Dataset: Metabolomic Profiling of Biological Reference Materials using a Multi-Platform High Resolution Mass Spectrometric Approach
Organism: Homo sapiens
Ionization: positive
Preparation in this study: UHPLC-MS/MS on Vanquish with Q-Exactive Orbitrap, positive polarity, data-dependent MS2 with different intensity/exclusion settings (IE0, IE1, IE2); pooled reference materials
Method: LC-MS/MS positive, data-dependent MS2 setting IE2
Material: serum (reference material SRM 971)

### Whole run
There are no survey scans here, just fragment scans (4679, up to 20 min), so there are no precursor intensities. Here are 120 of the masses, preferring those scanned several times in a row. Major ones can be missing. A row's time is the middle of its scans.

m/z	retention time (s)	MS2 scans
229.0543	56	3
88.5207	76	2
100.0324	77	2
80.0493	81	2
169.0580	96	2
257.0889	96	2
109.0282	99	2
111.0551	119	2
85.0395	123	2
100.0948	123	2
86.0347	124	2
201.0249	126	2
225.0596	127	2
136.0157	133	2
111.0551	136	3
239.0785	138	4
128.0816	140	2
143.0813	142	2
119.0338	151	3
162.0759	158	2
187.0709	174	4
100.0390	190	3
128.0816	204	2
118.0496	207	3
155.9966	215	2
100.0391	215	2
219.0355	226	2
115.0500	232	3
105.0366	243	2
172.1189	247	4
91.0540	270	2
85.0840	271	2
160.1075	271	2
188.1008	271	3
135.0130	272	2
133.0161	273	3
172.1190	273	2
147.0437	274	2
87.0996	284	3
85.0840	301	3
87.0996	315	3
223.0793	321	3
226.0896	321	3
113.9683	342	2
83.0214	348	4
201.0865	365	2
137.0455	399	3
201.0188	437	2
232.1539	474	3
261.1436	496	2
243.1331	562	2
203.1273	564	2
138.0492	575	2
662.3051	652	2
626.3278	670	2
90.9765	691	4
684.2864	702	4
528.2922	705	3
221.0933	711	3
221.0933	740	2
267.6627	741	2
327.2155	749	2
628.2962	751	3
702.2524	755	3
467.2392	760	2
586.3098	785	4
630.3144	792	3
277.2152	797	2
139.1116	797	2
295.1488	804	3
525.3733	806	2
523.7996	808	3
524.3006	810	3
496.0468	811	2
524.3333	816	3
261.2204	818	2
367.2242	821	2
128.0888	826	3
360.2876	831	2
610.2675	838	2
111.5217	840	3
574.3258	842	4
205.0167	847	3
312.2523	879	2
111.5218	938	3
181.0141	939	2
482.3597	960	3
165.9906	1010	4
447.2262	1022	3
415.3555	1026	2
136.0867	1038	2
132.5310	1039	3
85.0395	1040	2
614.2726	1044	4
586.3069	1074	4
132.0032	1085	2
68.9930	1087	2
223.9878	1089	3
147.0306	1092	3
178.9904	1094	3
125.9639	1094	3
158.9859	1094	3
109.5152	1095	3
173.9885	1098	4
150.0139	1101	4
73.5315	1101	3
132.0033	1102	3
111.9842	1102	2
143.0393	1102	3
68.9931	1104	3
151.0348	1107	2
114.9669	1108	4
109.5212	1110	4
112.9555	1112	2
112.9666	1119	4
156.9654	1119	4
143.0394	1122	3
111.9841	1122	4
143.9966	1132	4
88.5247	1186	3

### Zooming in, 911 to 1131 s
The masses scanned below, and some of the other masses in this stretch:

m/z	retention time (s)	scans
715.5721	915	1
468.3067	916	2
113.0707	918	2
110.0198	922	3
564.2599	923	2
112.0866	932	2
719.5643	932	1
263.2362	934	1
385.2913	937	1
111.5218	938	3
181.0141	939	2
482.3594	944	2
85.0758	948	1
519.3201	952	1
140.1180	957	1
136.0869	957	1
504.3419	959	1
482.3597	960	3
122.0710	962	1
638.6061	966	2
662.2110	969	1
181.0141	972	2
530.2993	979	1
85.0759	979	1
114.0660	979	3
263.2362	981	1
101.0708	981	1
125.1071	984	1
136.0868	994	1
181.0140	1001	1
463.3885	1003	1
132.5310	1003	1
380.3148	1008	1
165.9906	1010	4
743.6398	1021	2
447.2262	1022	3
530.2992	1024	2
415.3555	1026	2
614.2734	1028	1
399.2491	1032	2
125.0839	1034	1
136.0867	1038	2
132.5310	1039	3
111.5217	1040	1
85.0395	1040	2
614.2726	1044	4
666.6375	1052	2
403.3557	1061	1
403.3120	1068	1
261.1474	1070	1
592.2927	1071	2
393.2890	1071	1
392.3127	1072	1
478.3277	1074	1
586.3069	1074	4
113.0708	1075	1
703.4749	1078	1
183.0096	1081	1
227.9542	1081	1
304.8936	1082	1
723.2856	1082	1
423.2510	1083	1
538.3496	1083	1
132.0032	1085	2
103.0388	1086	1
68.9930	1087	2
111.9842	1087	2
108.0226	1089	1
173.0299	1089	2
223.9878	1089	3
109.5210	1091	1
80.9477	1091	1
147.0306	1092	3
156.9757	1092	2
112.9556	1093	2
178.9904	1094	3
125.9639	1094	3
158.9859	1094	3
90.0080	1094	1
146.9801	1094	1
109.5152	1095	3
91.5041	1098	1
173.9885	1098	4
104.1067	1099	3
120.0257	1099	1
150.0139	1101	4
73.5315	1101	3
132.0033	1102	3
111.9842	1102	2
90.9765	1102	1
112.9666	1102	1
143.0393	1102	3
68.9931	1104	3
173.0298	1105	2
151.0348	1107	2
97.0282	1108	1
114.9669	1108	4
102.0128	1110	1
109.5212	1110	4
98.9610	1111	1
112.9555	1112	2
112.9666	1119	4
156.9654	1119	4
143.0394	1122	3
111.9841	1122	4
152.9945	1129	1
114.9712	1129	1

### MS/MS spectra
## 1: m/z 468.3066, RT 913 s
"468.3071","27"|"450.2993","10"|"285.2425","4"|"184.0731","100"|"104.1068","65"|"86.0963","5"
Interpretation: LPC 14:0, C22H46NO7P, [M+H]+; lysophosphatidylcholine by its class-specific fragments.
Assigned peaks: 468.3071 C22H47NO7P+ precursor; 285.2425 C17H33O3+ (C5H14NO4P lost); 184.0731 C5H15NO4P+; 104.1068 C5H14NO+; 86.0963 C5H12N+

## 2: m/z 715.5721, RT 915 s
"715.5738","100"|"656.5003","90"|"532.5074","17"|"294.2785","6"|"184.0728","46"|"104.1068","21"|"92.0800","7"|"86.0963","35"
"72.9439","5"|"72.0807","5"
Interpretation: Probably SM 35:2;O2, C40H79N2O6P, as [M+H]+.
Assigned peaks: 715.5738 C40H80N2O6P+ precursor; 656.5003 C37H71NO6P+ (C3H9N lost); 532.5074 C35H66NO2+ (C5H14NO4P lost); 294.2785 C19H36NO+; 184.0728 C5H15NO4P+; 104.1068 C5H14NO+; 86.0963 C5H12N+; 72.0807 C4H10N+

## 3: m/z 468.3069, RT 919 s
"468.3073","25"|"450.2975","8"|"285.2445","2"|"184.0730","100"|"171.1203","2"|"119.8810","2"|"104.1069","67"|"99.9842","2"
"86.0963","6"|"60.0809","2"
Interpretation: Lipid: LPC 14:0 (C22H46NO7P, [M+H]+).
Assigned peaks: 468.3073 C22H47NO7P+ precursor; 450.2975 C22H45NO6P+ (H2O lost); 184.0730 C5H15NO4P+; 104.1069 C5H14NO+; 86.0963 C5H12N+

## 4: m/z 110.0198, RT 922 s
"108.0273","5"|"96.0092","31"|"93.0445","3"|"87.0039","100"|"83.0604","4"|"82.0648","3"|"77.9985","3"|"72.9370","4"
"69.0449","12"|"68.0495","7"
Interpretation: Reads as inorganic or metal-containing ion. A better scan would help confirm this.

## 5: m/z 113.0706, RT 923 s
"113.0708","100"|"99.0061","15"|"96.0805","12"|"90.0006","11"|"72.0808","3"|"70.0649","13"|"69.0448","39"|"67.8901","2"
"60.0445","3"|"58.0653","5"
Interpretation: Likely formula C5H8N2O ([M+H]+, ion C5H9N2O+).
Assigned peaks: 113.0708 C5H9N2O+ precursor; 70.0649 C4H8N+ (HNCO lost); 69.0448 C3H5N2+ (C2H4O lost); 60.0445 C2H6NO+ (C3H3N lost); 58.0653 C3H8N+ (C2HNO lost)
Candidates for C5H8N2O [M+H]+, with the chance of each: OCCn1ccnc1 (0.45); none of these (0.55)

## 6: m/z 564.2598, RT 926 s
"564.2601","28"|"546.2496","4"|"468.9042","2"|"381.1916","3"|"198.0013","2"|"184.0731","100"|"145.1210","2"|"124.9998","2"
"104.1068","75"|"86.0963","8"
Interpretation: By mass alone: 104.1068 C5H14NO+, 86.0963 C5H12N+. Commonly read as 104.1068 (choline), though other structures fit.

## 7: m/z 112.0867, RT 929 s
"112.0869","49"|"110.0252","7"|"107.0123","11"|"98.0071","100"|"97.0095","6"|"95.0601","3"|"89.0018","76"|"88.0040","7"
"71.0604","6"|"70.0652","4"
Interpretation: Likely formula C5H9N3 ([M+H]+, ion C5H10N3+). Much of the strong signal is not assigned to this ion.

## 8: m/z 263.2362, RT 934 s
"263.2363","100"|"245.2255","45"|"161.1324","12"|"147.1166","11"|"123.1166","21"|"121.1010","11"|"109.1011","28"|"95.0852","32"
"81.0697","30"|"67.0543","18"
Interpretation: The ion is C18H31O+. Class: Fatty Acyls.
Assigned peaks: 263.2363 C18H31O+ precursor; 245.2255 C18H29+ (H2O lost); 161.1324 C12H17+ (C6H14O lost); 147.1166 C11H15+ (C7H16O lost); 123.1166 C9H15+ (C9H16O lost); 121.1010 C9H13+ (C9H18O lost); 109.1011 C8H13+ (C10H18O lost); 95.0852 C7H11+ (C11H20O lost); 81.0697 C6H9+ (C12H22O lost); 67.0543 C5H7+ (C13H24O lost)

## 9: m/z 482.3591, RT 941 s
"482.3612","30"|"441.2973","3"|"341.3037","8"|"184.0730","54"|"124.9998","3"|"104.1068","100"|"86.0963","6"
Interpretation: [M+H]+ of LPC O-16:0, C24H52NO6P; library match, given at the level the spectrum supports. (ether lysophosphatidylcholine).
Assigned peaks: 482.3612 C24H53NO6P+ precursor; 184.0730 C5H15NO4P+; 124.9998 C2H6O4P+; 104.1068 C5H14NO+; 86.0963 C5H12N+

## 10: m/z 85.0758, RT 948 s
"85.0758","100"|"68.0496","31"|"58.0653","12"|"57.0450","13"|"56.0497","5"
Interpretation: The ion is C4H9N2+.
Assigned peaks: 85.0758 C4H9N2+ precursor; 68.0496 C4H6N+ (NH3 lost); 58.0653 C3H8N+ (HCN lost); 57.0450 C2H5N2+ (C2H4 lost); 56.0497 C3H6N+ (CH3N lost)
Candidates for C4H8N2 [M+H]+, with the chance of each: 4-aminobutanenitrile, N#CCCCN (0.11); 2-methylpropane-1,3-diimine, CC(C=N)C=N (0.04); none of these (0.85)

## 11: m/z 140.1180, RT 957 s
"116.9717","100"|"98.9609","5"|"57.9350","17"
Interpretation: Ion formula probably C7H14N3+. This ion alone may not settle the call. Much of the strong signal is not assigned to this ion.

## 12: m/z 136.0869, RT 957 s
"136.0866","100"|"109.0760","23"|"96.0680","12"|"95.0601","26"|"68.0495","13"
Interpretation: The ion is C7H10N3+.
Assigned peaks: 136.0866 C7H10N3+ precursor; 109.0760 C6H9N2+ (HCN lost); 95.0601 C5H7N2+ (C2H3N lost); 68.0495 C4H6N+ (C3H4N2 lost)

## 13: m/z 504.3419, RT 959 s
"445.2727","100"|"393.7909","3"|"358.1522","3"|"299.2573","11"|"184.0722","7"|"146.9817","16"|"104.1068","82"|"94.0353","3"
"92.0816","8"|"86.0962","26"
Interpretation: The ion is C24H52NNaO6P+. Class: Glycerophospholipids.
Assigned peaks: 299.2573 C18H35O3+; 146.9817 C2H5NaO4P+; 104.1068 C5H14NO+; 86.0962 C5H12N+

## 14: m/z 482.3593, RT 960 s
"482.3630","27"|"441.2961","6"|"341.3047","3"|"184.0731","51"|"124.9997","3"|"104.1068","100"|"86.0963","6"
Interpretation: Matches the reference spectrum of LPC O-16:0: C24H52NO6P, ion [M+H]+. The spectrum gives chain length, not branching or attachment site. Compound class: ether lysophosphatidylcholine.
Assigned peaks: 482.3630 C24H53NO6P+ precursor; 184.0731 C5H15NO4P+; 124.9997 C2H6O4P+; 104.1068 C5H14NO+; 86.0963 C5H12N+

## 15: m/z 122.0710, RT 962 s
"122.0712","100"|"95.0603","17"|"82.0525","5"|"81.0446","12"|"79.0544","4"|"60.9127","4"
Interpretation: The ion is C6H8N3+.
Assigned peaks: 122.0712 C6H8N3+ precursor; 95.0603 C5H7N2+ (HCN lost); 81.0446 C4H5N2+ (C2H3N lost)

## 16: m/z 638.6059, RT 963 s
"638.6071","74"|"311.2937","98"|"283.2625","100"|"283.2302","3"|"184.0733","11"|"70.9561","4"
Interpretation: The ion is C40H80NO4+.
Assigned peaks: 638.6071 C40H80NO4+ precursor; 311.2937 C20H39O2+; 283.2625 C18H35O2+

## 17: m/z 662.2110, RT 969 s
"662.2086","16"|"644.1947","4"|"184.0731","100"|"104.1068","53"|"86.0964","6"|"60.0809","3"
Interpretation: Tentative formulas, best first: C33H38NNaO10P+, score 0.10. By mass alone: 104.1068 C5H14NO+, 86.0964 C5H12N+. Commonly read as 104.1068 (choline), though other structures fit.

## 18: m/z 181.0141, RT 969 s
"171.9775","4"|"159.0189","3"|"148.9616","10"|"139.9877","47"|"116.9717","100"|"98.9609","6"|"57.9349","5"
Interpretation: Reads as inorganic or metal-containing ion.

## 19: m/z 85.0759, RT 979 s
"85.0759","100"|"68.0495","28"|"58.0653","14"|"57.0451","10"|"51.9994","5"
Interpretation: The ion is C4H9N2+.
Assigned peaks: 85.0759 C4H9N2+ precursor; 68.0495 C4H6N+ (NH3 lost); 58.0653 C3H8N+ (HCN lost); 57.0451 C2H5N2+ (C2H4 lost)
Candidates for C4H8N2 [M+H]+, with the chance of each: 4-aminobutanenitrile, N#CCCCN (0.22); 3,4-dihydro-2H-pyrrol-5-amine, NC1=NCCC1 (0.04); none of these (0.74)

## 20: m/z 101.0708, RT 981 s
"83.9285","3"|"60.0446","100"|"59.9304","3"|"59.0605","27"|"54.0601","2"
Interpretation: The ion is C4H9N2O+.
Assigned peaks: 60.0446 C2H6NO+ (C2H3N lost); 59.0605 C2H7N2+ (C2H2O lost)

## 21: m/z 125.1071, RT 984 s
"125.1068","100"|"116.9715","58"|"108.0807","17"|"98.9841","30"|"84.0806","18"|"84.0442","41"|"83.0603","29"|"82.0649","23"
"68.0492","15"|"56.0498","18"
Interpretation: Ion formula probably C7H13N2+.

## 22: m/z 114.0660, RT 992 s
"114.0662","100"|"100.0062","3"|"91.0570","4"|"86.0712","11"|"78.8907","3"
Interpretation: Likely formula C4H7N3O ([M+H]+, ion C4H8N3O+).
Assigned peaks: 114.0662 C4H8N3O+ precursor; 86.0712 C3H8N3+ (CO lost)
Candidates for C4H7N3O [M+H]+, with the chance of each: Creatinine, CN1CC(=O)NC1=N (0.30); none of these (0.70)

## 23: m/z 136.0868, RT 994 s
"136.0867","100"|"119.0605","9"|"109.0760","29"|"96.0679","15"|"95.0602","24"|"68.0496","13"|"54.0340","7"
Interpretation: The ion is C7H10N3+.
Assigned peaks: 136.0867 C7H10N3+ precursor; 119.0605 C7H7N2+ (NH3 lost); 109.0760 C6H9N2+ (HCN lost); 95.0602 C5H7N2+ (C2H3N lost); 68.0496 C4H6N+ (C3H4N2 lost); 54.0340 C3H4N+ (C4H6N2 lost)

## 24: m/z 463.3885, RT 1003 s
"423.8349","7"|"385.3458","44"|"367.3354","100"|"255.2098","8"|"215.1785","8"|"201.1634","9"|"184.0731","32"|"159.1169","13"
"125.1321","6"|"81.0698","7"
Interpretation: By mass alone: 159.1169 C12H15+, 125.1321 C9H17+, 81.0698 C6H9+.

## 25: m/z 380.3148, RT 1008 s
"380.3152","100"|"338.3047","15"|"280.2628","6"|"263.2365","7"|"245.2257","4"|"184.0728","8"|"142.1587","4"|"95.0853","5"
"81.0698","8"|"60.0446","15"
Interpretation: Losses from the precursor: C2H2O to 338.3047. By mass alone: 142.1587 C9H20N+, 95.0853 C7H11+, 81.0698 C6H9+, 60.0446 C2H6NO+.

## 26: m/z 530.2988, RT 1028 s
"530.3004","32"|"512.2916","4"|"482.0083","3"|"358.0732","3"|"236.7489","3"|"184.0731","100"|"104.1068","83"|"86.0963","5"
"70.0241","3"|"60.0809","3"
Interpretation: Tentative formulas, best first: C32H40N3O4+, score 0.09. By mass alone: 104.1068 C5H14NO+, 86.0963 C5H12N+. Commonly read as 104.1068 (choline), though other structures fit.

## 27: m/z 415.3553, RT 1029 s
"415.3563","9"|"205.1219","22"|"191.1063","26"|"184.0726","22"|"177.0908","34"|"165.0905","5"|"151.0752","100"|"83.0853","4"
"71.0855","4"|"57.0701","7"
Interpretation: The ion is C28H47O2+.
Assigned peaks: 415.3563 C28H47O2+ precursor; 205.1219 C13H17O2+; 191.1063 C12H15O2+; 177.0908 C11H13O2+; 165.0905 C10H13O2+; 151.0752 C9H11O2+; 83.0853 C6H11+; 71.0855 C5H11+; 57.0701 C4H9+
Candidates for C28H46O2 [M+H]+, with the chance of each: CC(C)=CCCC(C)CCCC(C)CCCC1(C)CCc2cc(O)c(C)c(C)c2O1 (0.10); CC(C)=CCCC(C)CCCC(C)CCCC1(C)CCc2c(C)c(O)cc(C)c2O1 (0.07); none of these (0.83)

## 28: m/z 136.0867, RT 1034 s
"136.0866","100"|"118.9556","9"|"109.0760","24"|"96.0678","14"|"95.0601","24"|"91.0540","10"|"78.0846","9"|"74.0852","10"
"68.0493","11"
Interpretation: The ion is C7H10N3+.
Assigned peaks: 136.0866 C7H10N3+ precursor; 109.0760 C6H9N2+ (HCN lost); 95.0601 C5H7N2+ (C2H3N lost); 68.0493 C4H6N+ (C3H4N2 lost)

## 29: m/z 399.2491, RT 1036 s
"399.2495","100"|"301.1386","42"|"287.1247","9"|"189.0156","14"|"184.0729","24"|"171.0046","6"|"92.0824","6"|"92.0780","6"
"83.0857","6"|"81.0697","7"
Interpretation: By mass alone: 83.0857 C6H11+, 81.0697 C6H9+.

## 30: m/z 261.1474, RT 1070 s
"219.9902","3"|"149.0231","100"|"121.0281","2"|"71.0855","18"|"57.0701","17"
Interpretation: [M+H-H2O]+ of C16H22O4; best candidate, uncertain: MEHP, CCCCC(CC)COC(=O)c1ccccc1C(=O)O. Class: Benzene and substituted derivatives.
Assigned peaks: 149.0231 C8H5O3+ (C8H16 lost); 71.0855 C5H11+ (C11H10O3 lost); 57.0701 C4H9+
Candidates for C16H22O4 [M+H-H2O]+, with the chance of each: MEHP, CCCCC(CC)COC(=O)c1ccccc1C(=O)O (0.65); Octyl hydrogen phthalate, CCCCCCCCOC(=O)c1ccccc1C(=O)O (0.09); none of these (0.26)

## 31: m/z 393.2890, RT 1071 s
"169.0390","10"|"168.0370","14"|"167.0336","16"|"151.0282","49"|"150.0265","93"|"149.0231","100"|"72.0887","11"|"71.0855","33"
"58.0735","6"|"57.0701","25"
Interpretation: By mass alone: 71.0855 C5H11+, 57.0701 C4H9+.

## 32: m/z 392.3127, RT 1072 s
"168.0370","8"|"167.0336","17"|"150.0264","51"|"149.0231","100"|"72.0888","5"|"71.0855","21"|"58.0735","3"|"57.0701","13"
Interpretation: By mass alone: 71.0855 C5H11+, 57.0701 C4H9+.

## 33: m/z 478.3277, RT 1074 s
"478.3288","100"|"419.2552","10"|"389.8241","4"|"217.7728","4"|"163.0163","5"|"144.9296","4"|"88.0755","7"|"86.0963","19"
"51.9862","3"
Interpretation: Probably LPC 16:0, C24H50NO7P, as [M+H-H2O]+.
Assigned peaks: 478.3288 C24H49NO6P+ precursor; 419.2552 C21H40O6P+ (C3H9N lost); 88.0755 C4H10NO+; 86.0963 C5H12N+

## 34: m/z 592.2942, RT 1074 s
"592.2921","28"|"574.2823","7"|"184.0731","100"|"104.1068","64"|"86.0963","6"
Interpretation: C31H48NO6P2+ fits the precursor's mass; [M+H]+ of C31H47NO6P2. Structure not assigned.
Assigned peaks: 592.2921 C31H48NO6P2+ precursor; 574.2823 C31H46NO5P2+ (H2O lost); 104.1068 C5H14NO+; 86.0963 C5H12N+

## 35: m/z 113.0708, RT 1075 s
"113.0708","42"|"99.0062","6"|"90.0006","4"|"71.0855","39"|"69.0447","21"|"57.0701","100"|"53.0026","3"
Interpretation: The ion is C5H9N2O+.
Assigned peaks: 113.0708 C5H9N2O+ precursor; 69.0447 C3H5N2+ (C2H4O lost); 57.0701 C4H9+ (CN2O lost)

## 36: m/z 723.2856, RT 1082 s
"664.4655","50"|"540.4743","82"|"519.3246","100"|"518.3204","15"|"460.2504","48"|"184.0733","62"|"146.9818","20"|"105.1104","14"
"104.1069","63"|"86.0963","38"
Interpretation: By mass alone: 104.1069 C5H14NO+, 86.0963 C5H12N+. Commonly read as 104.1069 (choline), though other structures fit.

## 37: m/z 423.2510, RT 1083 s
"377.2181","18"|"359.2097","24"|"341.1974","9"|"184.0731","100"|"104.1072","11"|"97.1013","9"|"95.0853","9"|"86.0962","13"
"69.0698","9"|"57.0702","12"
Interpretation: By mass alone: 104.1072 C5H14NO+, 97.1013 C7H13+, 95.0853 C7H11+, 86.0962 C5H12N+, 69.0698 C5H9+, 57.0702 C4H9+.

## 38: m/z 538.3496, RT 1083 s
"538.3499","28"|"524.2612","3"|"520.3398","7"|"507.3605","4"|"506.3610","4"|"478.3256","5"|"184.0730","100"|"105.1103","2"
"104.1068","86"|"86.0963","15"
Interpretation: Lipid LPC 18:1;O (C26H52NO8P, [M+H]+); chains and positions are not fixed.
Assigned peaks: 538.3499 C26H53NO8P+ precursor; 520.3398 C26H51NO7P+ (H2O lost); 184.0730 C5H15NO4P+; 104.1068 C5H14NO+; 86.0963 C5H12N+

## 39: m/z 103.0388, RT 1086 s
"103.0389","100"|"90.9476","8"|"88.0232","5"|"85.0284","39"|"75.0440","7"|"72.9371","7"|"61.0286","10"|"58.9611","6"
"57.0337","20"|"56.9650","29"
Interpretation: Likely formula C4H6O3 ([M+H]+, ion C4H7O3+).
Assigned peaks: 103.0389 C4H7O3+ precursor; 85.0284 C4H5O2+ (H2O lost); 75.0440 C3H7O2+ (CO lost); 61.0286 C2H5O2+ (C2H2O lost); 57.0337 C3H5O+ (CH2O2 lost)
Candidates for C4H6O3 [M+H]+, with the chance of each: Acetoacetic acid, CC(=O)CC(=O)O (0.06); O=C1CC(O)CO1 (0.06); 3,4-dihydroxybut-3-en-2-one, CC(=O)C(O)=CO (0.05); none of these (0.83)

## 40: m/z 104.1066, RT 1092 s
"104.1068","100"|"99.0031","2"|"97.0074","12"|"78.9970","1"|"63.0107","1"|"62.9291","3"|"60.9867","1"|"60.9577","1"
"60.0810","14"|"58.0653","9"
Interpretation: [M]+ of C5H14NO; a weak lead is Choline, C[N+](C)(C)CCO or something close to it. Class: Organonitrogen compounds.
Assigned peaks: 104.1068 C5H14NO+ precursor; 60.0810 C3H10N+ (C2H4O lost); 58.0653 C3H8N+ (C2H6O lost)
Candidates for C5H14NO [M]+, with the chance of each: Choline, C[N+](C)(C)CCO (0.46); none of these (0.54)

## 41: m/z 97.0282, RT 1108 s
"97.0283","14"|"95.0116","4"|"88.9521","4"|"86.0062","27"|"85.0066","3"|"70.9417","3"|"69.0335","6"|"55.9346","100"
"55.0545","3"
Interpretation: Ion formula probably C5H5O2+. Much of the strong signal is not assigned to this ion.

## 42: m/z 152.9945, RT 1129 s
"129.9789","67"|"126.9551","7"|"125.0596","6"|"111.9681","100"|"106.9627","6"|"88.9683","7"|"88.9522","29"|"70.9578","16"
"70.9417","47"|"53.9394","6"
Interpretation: Reads as inorganic or metal-containing ion.

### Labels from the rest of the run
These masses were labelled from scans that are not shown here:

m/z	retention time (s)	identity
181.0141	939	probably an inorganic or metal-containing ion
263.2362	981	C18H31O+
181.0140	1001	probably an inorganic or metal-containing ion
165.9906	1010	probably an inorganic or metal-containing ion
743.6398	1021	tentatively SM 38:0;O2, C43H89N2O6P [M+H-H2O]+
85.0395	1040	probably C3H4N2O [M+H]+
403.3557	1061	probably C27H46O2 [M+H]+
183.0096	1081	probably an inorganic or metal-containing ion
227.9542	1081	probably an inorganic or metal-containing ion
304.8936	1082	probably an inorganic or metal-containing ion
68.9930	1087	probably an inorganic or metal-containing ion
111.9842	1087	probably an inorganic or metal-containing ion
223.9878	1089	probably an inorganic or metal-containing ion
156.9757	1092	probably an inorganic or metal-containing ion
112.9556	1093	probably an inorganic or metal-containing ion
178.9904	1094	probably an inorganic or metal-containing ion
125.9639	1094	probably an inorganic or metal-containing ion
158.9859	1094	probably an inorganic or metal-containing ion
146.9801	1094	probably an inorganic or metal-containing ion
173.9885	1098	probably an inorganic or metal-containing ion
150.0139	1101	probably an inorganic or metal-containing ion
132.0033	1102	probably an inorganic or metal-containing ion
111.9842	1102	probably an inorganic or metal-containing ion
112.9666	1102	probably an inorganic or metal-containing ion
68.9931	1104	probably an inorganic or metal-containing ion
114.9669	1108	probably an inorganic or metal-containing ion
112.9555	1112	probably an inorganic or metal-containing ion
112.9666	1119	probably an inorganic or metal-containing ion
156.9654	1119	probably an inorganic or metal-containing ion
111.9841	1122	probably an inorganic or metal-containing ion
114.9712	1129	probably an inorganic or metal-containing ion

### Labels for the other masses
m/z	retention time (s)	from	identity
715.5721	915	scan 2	likely SM 35:2;O2, C40H79N2O6P [M+H]+
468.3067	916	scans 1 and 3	LPC 14:0, C22H46NO7P [M+H]+
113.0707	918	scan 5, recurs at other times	probably C5H8N2O [M+H]+ (perhaps background, or a peak's tail)
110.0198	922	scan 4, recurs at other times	probably an inorganic or metal-containing ion (perhaps background, or a peak's tail)
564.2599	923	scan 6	unknown
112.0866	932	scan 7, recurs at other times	probably C5H9N3 [M+H]+ (the spectrum may be mixed) (perhaps background, or a peak's tail)
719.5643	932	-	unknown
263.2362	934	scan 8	C18H31O+
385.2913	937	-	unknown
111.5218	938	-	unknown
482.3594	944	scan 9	putatively LPC O-16:0, C24H52NO6P [M+H]+
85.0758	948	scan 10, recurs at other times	C4H9N2+ (perhaps background, or a peak's tail)
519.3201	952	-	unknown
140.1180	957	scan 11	tentatively C7H14N3+ (the spectrum may be mixed)
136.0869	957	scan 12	C7H10N3+
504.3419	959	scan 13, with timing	probably [M+Na]+ of the molecule that gives 482.3597 (putatively LPC O-16:0)
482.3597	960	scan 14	putatively LPC O-16:0, C24H52NO6P [M+H]+
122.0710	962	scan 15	C6H8N3+
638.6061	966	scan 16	C40H80NO4+
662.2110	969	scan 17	unknown
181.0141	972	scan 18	probably an inorganic or metal-containing ion
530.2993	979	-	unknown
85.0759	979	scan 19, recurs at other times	C4H9N2+ (perhaps background, or a peak's tail)
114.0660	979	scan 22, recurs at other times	probably C4H7N3O [M+H]+ (perhaps background, or a peak's tail)
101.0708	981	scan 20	C4H9N2O+
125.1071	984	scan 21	tentatively C7H13N2+
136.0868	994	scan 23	C7H10N3+
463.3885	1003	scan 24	unknown
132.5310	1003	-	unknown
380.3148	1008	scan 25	unknown
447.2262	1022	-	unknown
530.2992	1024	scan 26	unknown
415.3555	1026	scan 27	C28H47O2+
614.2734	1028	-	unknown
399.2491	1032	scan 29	unknown
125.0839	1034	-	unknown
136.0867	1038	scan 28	C7H10N3+
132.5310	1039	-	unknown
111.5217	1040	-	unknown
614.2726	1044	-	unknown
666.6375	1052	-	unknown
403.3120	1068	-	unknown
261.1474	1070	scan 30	tentatively MEHP, C16H22O4 [M+H-H2O]+, usually a lab contaminant
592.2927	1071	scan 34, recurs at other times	probably C31H47NO6P2 [M+H]+ (perhaps background, or a peak's tail)
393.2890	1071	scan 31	unknown
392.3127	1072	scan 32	unknown
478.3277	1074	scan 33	likely LPC 16:0, C24H50NO7P [M+H-H2O]+
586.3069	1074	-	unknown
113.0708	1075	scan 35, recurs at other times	C5H9N2O+ (perhaps background, or a peak's tail)
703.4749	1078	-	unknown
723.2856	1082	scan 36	unknown
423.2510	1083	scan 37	unknown
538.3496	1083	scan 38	LPC 18:1;O, C26H52NO8P [M+H]+
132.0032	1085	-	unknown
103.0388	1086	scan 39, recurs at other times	probably C4H6O3 [M+H]+ (perhaps background, or a peak's tail)
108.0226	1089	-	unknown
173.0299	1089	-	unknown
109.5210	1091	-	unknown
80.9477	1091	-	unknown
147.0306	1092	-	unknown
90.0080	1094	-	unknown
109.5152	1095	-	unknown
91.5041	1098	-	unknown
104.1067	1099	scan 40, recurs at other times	tentatively Choline or an isomer, C5H14NO [M]+ (perhaps background, or a peak's tail)
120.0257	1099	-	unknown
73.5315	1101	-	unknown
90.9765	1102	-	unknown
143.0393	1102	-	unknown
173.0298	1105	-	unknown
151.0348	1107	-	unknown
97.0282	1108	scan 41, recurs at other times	tentatively C5H5O2+ (the spectrum may be mixed) (perhaps background, or a peak's tail)
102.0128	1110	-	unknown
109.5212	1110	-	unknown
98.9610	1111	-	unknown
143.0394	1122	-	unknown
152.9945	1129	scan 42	probably an inorganic or metal-containing ion

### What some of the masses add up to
- At 960 s, 2 masses probably come from one molecule, putatively LPC O-16:0 (C24H52NO6P): 482.3597 [M+H]+ and 504.3419 [M+Na]+.